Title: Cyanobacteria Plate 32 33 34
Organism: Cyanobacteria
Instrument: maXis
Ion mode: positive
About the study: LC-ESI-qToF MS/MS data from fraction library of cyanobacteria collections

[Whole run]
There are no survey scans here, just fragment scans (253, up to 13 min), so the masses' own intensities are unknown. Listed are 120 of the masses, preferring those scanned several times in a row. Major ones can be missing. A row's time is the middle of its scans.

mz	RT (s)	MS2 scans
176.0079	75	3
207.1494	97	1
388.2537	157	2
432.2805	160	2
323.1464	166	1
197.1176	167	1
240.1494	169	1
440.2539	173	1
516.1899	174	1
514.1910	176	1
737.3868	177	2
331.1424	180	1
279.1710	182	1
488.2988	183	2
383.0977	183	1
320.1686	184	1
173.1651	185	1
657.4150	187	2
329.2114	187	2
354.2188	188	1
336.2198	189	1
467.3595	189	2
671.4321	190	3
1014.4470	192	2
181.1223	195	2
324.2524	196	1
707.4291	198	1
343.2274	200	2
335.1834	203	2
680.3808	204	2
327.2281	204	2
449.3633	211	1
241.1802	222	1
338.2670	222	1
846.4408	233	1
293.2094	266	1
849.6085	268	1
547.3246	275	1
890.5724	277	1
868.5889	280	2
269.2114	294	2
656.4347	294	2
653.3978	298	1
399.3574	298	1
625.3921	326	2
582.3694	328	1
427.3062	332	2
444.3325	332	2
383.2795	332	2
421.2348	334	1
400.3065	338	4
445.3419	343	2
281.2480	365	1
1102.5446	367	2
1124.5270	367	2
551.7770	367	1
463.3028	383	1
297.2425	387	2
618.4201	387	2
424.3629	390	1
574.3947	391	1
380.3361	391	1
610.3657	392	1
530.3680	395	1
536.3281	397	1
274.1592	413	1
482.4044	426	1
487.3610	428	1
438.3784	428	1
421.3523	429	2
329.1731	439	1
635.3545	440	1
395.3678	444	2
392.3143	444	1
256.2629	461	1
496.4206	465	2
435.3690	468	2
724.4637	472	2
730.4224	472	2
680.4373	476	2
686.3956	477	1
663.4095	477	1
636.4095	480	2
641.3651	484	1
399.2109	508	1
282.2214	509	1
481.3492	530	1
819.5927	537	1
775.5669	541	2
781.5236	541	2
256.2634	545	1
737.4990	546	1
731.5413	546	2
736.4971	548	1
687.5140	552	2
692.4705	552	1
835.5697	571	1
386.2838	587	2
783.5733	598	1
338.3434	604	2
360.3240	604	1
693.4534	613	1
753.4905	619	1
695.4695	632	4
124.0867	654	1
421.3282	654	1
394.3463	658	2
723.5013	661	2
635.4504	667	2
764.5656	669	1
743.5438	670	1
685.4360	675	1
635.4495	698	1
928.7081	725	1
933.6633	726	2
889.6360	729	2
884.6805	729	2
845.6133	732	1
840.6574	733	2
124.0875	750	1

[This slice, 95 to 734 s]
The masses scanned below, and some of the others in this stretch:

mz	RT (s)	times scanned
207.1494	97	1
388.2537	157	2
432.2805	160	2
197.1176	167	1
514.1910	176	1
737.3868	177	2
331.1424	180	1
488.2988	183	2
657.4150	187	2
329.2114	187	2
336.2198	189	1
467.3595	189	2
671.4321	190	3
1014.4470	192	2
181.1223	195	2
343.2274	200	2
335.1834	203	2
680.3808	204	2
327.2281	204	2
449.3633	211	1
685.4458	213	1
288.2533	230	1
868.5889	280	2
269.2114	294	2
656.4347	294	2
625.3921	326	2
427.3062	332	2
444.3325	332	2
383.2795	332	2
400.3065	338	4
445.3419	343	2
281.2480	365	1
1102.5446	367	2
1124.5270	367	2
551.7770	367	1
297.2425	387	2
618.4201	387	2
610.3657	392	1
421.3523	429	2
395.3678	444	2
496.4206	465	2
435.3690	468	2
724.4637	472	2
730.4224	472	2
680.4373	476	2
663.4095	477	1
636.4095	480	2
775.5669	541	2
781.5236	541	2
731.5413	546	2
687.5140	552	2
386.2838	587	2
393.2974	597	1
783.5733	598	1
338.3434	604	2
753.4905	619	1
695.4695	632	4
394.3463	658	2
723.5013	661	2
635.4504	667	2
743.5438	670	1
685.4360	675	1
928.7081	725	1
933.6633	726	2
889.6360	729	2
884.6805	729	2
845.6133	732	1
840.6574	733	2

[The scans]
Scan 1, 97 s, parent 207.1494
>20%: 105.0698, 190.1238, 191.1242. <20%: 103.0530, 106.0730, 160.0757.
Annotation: [M+H]+ of C12H18N2O; best candidate, uncertain: 4-amino-N-(2-phenylethyl)butanamide, NCCCC(=O)NCCc1ccccc1. Confidence 0.68.
Peak assignments: 190.1238 C12H16NO+ (NH3 lost); 105.0698 C8H9+ (C4H10N2O lost)
Candidates for C12H18N2O [M+H]+, with the chance of each: 68% 4-amino-N-(2-phenylethyl)butanamide, NCCCC(=O)NCCc1ccccc1; 32% something else

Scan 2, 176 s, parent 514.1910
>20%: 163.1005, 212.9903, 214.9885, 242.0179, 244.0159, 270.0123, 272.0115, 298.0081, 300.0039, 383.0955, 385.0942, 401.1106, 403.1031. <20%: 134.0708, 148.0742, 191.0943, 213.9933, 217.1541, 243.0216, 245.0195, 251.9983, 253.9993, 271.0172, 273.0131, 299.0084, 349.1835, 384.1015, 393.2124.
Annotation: Ion C23H37BrN3O5+, likely [M+H]+ of C23H36BrN3O5; structure open. Confidence 0.79.
Peak assignments: 403.1031 C20H24BrN2O2+; 401.1106 C22H26BrO2+; 383.0955 C17H24BrN2O3+ (C6H13NO2 lost); 298.0081 C12H13BrNO3+; 272.0115 C7H15BrNO5+; 270.0123 C11H13BrNO2+; 251.9983 C6H11BrN3O3+; 217.1541 C10H21N2O3+; 212.9903 C9H10BrO+; 191.0943 C11H13NO2+•; 134.0708 C7H8N3+

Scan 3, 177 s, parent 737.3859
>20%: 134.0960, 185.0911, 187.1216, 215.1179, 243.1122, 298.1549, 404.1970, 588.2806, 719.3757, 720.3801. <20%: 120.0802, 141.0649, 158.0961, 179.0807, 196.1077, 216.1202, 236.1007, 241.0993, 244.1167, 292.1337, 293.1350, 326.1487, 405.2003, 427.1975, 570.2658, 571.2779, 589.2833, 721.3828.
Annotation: Neutral losses: H2O to 719.3757. Ranked ion formulas (unconfirmed): C37H57N2O13+ 0.61. Top candidate: [M+H]+ of C37H56N2O13. Assuming C37H57N2O13+: fragments: 719.3757 C37H55N2O12+, 588.2806 C31H42NO10+, 427.1975 C21H31O9+, 292.1337 C19H18NO2+, 243.1122 C14H15N2O2+, 215.1179 C13H15N2O+, 187.1216 C12H15N2+, 185.0911 C8H13N2O3+, 179.0807 C9H11N2O2+, 158.0961 C11H12N+, 141.0649 C6H9N2O2+, 134.0960 C9H12N+, 120.0802 C8H10N+. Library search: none.

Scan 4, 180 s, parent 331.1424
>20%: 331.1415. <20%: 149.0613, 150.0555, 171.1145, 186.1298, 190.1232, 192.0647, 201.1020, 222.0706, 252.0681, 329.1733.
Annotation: Ion formula C19H20N2NaO2+; adduct and structure open. Another ion of the same compound would help confirm this.

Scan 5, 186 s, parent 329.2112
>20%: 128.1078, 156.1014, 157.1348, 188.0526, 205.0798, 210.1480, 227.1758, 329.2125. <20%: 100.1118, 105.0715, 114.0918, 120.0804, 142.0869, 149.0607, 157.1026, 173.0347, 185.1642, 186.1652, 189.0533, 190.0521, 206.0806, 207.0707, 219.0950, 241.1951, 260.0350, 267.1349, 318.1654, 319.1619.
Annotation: Best ion formula, uncertain: C21H29O3+. The call may need more than this one scan. Much of the strong signal is not assigned to this ion.

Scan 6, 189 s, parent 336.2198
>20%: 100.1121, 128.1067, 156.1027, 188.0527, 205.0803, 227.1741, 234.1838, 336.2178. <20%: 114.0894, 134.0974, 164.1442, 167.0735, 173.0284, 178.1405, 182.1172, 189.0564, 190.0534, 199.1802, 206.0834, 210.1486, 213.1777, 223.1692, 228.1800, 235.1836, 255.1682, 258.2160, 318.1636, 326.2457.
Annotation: Fragments with one fitting formula: 164.1442 C11H18N+, 156.1027 C8H14NO2+, 134.0974 C9H12N+, 100.1121 C6H14N+. Formula: undetermined. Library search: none.

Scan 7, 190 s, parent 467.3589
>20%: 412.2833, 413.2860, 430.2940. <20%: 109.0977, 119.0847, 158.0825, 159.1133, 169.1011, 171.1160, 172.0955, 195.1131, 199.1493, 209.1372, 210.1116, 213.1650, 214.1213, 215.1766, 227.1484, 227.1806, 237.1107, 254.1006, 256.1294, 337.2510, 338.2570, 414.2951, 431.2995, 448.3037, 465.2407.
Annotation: Fragments with one fitting formula: 169.1011 C13H13+. Formula: undetermined. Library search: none.

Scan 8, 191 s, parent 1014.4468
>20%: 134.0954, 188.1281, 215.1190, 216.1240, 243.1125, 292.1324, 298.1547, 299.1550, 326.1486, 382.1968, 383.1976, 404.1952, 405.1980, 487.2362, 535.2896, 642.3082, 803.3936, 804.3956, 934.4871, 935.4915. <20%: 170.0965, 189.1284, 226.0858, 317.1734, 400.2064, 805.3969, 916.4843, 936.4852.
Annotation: Ion C48H68N7O15S+, likely [M+H]+ of C48H67N7O15S; structure open. Confidence 0.84.
Peak assignments: 936.4852 C48H68N6O13+•; 934.4871 C48H68N7O12+ (SO3 lost); 916.4843 C48H66N7O11+ (H2O4S lost); 215.1190 C13H15N2O+; 189.1284 C13H17O+; 188.1281 C9H18NO3+; 170.0965 C12H12N+; 134.0954 C9H12N+

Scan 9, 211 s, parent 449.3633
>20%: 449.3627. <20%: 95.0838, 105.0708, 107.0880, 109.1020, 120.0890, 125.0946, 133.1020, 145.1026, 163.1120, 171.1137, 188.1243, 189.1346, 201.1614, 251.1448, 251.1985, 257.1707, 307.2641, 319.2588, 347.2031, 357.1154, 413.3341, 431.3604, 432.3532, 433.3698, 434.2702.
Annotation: Best ion formula, uncertain: C28H49O4+.

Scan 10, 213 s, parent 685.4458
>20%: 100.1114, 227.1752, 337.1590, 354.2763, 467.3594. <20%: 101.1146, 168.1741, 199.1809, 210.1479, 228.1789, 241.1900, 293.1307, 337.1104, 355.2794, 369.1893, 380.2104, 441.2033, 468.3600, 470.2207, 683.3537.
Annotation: Fragments with one fitting formula: 168.1741 C11H22N+, 100.1114 C6H14N+. Formula: undetermined. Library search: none.

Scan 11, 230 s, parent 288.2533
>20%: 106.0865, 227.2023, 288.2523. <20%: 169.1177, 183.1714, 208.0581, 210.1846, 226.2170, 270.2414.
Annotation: Likely Lauryl diethanolamide, CCCCCCCCCCCC(=O)N(CCO)CCO or a close isomer (C16H33NO3, [M+H]+). Confidence 0.84.
Peak assignments: 288.2523 C16H34NO3+ precursor; 270.2414 C16H32NO2+ (H2O lost); 226.2170 C14H28NO+ (C2H6O2 lost); 210.1846 C13H24NO+; 106.0865 C4H12NO2+ (C12H22O lost)

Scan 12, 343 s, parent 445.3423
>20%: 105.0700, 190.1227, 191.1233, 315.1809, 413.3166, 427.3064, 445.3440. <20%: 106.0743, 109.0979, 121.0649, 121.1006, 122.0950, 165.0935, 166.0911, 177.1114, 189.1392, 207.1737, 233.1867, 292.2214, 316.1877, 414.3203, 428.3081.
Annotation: Neutral losses: CH4O to 413.3166. Fragments with one fitting formula: 121.1006 C9H13+, 105.0700 C8H9+. Formula: undetermined. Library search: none.

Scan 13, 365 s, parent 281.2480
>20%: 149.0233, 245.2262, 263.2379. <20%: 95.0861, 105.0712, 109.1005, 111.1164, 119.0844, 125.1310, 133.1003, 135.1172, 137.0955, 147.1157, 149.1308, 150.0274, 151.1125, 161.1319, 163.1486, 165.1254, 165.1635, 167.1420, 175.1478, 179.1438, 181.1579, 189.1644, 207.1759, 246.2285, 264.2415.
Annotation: Ion formula C18H33O2+; adduct and structure open. Much of the strong signal is not assigned to this ion.

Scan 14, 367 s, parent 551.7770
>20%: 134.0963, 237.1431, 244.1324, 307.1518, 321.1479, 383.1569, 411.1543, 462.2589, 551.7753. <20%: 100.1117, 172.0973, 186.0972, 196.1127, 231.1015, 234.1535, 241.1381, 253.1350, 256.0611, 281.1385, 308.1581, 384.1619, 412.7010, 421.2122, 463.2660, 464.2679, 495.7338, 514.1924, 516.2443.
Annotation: Fragments with one fitting formula: 172.0973 C8H14NO3+, 134.0963 C9H12N+, 100.1117 C6H14N+. Formula: undetermined. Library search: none.

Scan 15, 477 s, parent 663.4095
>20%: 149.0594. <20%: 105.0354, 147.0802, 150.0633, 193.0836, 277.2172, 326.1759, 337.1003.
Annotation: [M+H]+ of C37H58O10; best candidate, uncertain: CCCCCCCCc1ccc(OCCOCCOCCOCCOCCOCCOCCOCCOC(=O)c2ccccc2)cc1. Confidence 0.50.
Peak assignments: 277.2172 C18H29O2+; 149.0594 C9H9O2+; 147.0802 C10H11O+
Candidates for C37H58O10 [M+H]+, with the chance of each: 50% CCCCCCCCc1ccc(OCCOCCOCCOCCOCCOCCOCCOCCOC(=O)c2ccccc2)cc1; 3% CC(C)(C)CC(C)(C)c1ccc(OCCOCCOCCOCCOCCOCCOCCOCCOC(=O)c2ccccc2)cc1 (in silico); 47% something else

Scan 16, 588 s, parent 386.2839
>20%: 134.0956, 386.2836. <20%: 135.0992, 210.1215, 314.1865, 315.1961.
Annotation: Ion C28H36N+, likely [M+H]+ of C28H35N; structure open. A better scan would help confirm this. Confidence 0.90.
Peak assignments: 386.2836 C28H36N+ precursor; 315.1961 C23H25N+•; 134.0956 C9H12N+

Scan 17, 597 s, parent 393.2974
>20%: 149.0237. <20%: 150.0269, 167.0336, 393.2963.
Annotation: Ion C22H42NaO4+, likely [M+Na]+ of C22H42O4; structure open.

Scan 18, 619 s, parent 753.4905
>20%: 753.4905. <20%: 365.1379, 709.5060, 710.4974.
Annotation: Best ion formula, uncertain: C38H74O12P+. A better scan would help confirm this.

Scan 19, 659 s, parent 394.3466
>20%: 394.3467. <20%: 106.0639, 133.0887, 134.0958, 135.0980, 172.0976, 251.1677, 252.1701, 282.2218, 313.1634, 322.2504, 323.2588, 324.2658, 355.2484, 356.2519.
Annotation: [M+H]+ of C28H43N; best candidate, uncertain: DODPA, CC(C)(C)CC(C)(C)c1ccc(Nc2ccc(C(C)(C)CC(C)(C)C)cc2)cc1. Confidence 0.55. Likely class: Benzene and substituted derivatives. A better scan would help confirm this.
Peak assignments: 394.3467 C28H44N+ precursor; 323.2588 C23H33N+•; 134.0958 C9H12N+
Candidates for C28H43N [M+H]+, with the chance of each: 55% DODPA, CC(C)(C)CC(C)(C)c1ccc(Nc2ccc(C(C)(C)CC(C)(C)C)cc2)cc1; 13% CCC(C)CC(C)(C)c1ccc(Nc2ccc(C(C)(C)CC(C)(C)C)cc2)cc1; 3% CC(C)CCC(C)(C)c1ccc(Nc2ccc(C(C)(C)CC(C)(C)C)cc2)cc1; 29% something else

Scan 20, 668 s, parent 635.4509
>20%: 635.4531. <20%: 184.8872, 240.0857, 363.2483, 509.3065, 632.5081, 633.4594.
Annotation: Ion C35H64NaO8+, likely [M+Na]+ of C35H64O8; structure open. A better scan would help confirm this. Confidence 0.92.
Peak assignments: 635.4531 C35H64NaO8+ precursor; 509.3065 C26H46NaO8+ (C9H18 lost); 363.2483 C20H36NaO4+

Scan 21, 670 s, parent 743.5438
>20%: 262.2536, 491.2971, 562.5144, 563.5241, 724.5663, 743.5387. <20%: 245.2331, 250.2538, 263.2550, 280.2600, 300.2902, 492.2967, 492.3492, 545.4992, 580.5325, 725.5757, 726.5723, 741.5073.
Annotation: Best ion formula, uncertain: C43H76NaO8+. Another ion of the same compound would help confirm this.

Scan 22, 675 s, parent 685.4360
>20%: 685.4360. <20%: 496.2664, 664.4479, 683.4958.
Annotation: Best ion formula, uncertain: C42H63NaO4P+. Another ion of the same compound would help confirm this.

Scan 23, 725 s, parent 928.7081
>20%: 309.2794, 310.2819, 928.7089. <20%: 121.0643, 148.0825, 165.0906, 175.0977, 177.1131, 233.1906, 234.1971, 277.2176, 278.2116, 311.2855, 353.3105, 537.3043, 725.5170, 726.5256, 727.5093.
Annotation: Best ion formula, uncertain: C52H98NO12+. Confidence 0.65.
Peak assignments: 928.7089 C52H98NO12+ precursor; 725.5170 C41H73O10+; 309.2794 C20H37O2+; 278.2116 C17H28NO2+; 277.2176 C18H29O2+; 233.1906 C16H25O+; 165.0906 C10H13O2+; 121.0643 C8H9O+
Candidates for C52H94O12 [M+NH4]+, with the chance of each: 14% CCCCCCCCC=CCCCCCCCC(=O)OCCOCCOCCOCCOCCOCCOCCOCCOCCOCCOc1ccc(CCCCCCCC)cc1 (in silico); 86% something else

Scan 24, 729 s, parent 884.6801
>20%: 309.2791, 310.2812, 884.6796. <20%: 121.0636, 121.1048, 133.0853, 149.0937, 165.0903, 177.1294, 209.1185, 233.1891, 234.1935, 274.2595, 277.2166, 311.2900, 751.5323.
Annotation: Ion C50H94NO11+, likely [M+NH4]+ of C50H90O11; structure open. Confidence 0.80. Likely class: Benzene and substituted derivatives.
Peak assignments: 884.6796 C50H94NO11+ precursor; 309.2791 C20H37O2+; 277.2166 C18H29O2+; 233.1891 C16H25O+; 209.1185 C12H17O3+; 165.0903 C10H13O2+
Candidates for C50H90O11 [M+NH4]+, with the chance of each: 20% CCCCCCCCC=CCCCCCCCC(=O)OCCOCCOCCOCCOCCOCCOCCOCCOCCOc1ccc(CCCCCCCC)cc1 (in silico); 80% something else

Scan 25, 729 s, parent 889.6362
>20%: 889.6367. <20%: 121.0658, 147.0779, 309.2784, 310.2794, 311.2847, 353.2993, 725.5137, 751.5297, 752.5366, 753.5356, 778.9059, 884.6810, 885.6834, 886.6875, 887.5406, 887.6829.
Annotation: Appears at about the same time as scan 24, and together they fit one molecule, C50H90O11, as [M+NH4]+ there and [M+Na]+ here. So this ion is probably C50H90NaO11+.

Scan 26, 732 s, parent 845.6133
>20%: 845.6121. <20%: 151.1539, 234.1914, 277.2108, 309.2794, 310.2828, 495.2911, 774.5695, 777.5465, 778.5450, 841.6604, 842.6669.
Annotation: Best ion formula, uncertain: C48H86NaO10+. Another ion of the same compound would help confirm this.

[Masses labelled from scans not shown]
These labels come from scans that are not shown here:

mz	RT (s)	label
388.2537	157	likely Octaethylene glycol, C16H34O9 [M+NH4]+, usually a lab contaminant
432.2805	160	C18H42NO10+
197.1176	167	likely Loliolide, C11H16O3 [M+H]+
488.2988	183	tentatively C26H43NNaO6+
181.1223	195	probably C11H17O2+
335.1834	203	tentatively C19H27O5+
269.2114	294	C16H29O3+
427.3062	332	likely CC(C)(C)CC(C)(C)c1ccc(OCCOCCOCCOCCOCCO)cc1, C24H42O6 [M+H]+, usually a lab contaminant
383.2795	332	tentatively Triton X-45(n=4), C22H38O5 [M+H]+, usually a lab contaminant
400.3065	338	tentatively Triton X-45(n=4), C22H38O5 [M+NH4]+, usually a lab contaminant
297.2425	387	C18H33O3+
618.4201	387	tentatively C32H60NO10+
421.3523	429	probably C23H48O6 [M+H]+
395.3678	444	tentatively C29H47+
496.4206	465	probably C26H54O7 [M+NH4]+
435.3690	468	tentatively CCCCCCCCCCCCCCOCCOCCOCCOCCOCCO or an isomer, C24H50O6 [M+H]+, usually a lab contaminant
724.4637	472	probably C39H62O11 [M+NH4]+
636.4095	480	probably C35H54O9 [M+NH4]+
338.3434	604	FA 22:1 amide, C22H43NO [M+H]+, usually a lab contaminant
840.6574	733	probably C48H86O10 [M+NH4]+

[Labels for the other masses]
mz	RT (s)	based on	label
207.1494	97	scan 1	tentatively 4-amino-N-(2-phenylethyl)butanamide, C12H18N2O [M+H]+
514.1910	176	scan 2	probably C23H36BrN3O5 [M+H]+
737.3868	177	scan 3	no label
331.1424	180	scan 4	probably C19H20N2NaO2+
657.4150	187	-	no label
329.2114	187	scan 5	tentatively C21H29O3+ (the spectrum may be mixed)
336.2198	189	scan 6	no label
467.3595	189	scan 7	no label
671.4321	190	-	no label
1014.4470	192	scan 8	probably C48H67N7O15S [M+H]+
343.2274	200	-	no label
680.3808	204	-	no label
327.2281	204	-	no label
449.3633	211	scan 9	tentatively C28H49O4+
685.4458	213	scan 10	no label
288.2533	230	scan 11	likely Lauryl diethanolamide or an isomer, C16H33NO3 [M+H]+, usually a lab contaminant
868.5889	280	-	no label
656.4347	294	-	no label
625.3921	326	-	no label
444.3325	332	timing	probably [M+NH4]+ of the molecule that gives 427.3062 (likely CC(C)(C)CC(C)(C)c1ccc(OCCOCCOCCOCCOCCO)cc1), usually a lab contaminant
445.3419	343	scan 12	no label
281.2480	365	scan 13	probably C18H33O2+ (the spectrum may be mixed)
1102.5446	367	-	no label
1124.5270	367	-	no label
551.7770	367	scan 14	no label
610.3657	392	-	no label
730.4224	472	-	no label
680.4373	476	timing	probably [M+NH4]+ of the molecule that gives 663.4095 (C37H58O10), usually a lab contaminant
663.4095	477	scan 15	tentatively CCCCCCCCc1ccc(OCCOCCOCCOCCOCCOCCOCCOCCOC(=O)c2ccccc2)cc1, C37H58O10 [M+H]+, usually a lab contaminant
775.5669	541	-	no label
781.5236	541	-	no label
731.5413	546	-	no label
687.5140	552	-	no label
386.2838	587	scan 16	probably C28H35N [M+H]+
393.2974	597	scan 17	probably C22H42O4 [M+Na]+
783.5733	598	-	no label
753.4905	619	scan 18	tentatively C38H74O12P+
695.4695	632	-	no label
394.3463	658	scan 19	tentatively DODPA, C28H43N [M+H]+, usually a lab contaminant
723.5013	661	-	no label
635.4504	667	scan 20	probably C35H64O8 [M+Na]+
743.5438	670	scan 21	tentatively C43H76NaO8+
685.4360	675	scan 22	tentatively C42H63NaO4P+
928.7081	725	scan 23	tentatively C52H98NO12+
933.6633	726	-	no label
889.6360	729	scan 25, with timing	probably [M+Na]+ of the molecule that gives 884.6805 (C50H90O11)
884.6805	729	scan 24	probably C50H90O11 [M+NH4]+
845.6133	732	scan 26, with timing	probably [M+Na]+ of the molecule that gives 840.6574 (C48H86O10)

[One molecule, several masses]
- At 332 s, 2 masses probably come from one molecule, likely CC(C)(C)CC(C)(C)c1ccc(OCCOCCOCCOCCOCCO)cc1 (C24H42O6), usually a lab contaminant: 427.3062 [M+H]+ and 444.3325 [M+NH4]+.
- At 477 s, 2 masses probably come from one molecule, tentatively CCCCCCCCc1ccc(OCCOCCOCCOCCOCCOCCOCCOCCOC(=O)c2ccccc2)cc1 (C37H58O10), usually a lab contaminant: 663.4095 [M+H]+ and 680.4373 [M+NH4]+.
- At 729 s, 2 masses probably come from one molecule, C50H90O11: 884.6805 [M+NH4]+ and 889.6360 [M+Na]+.
- At 733 s, 2 masses probably come from one molecule, C48H86O10: 840.6574 [M+NH4]+ and 845.6133 [M+Na]+.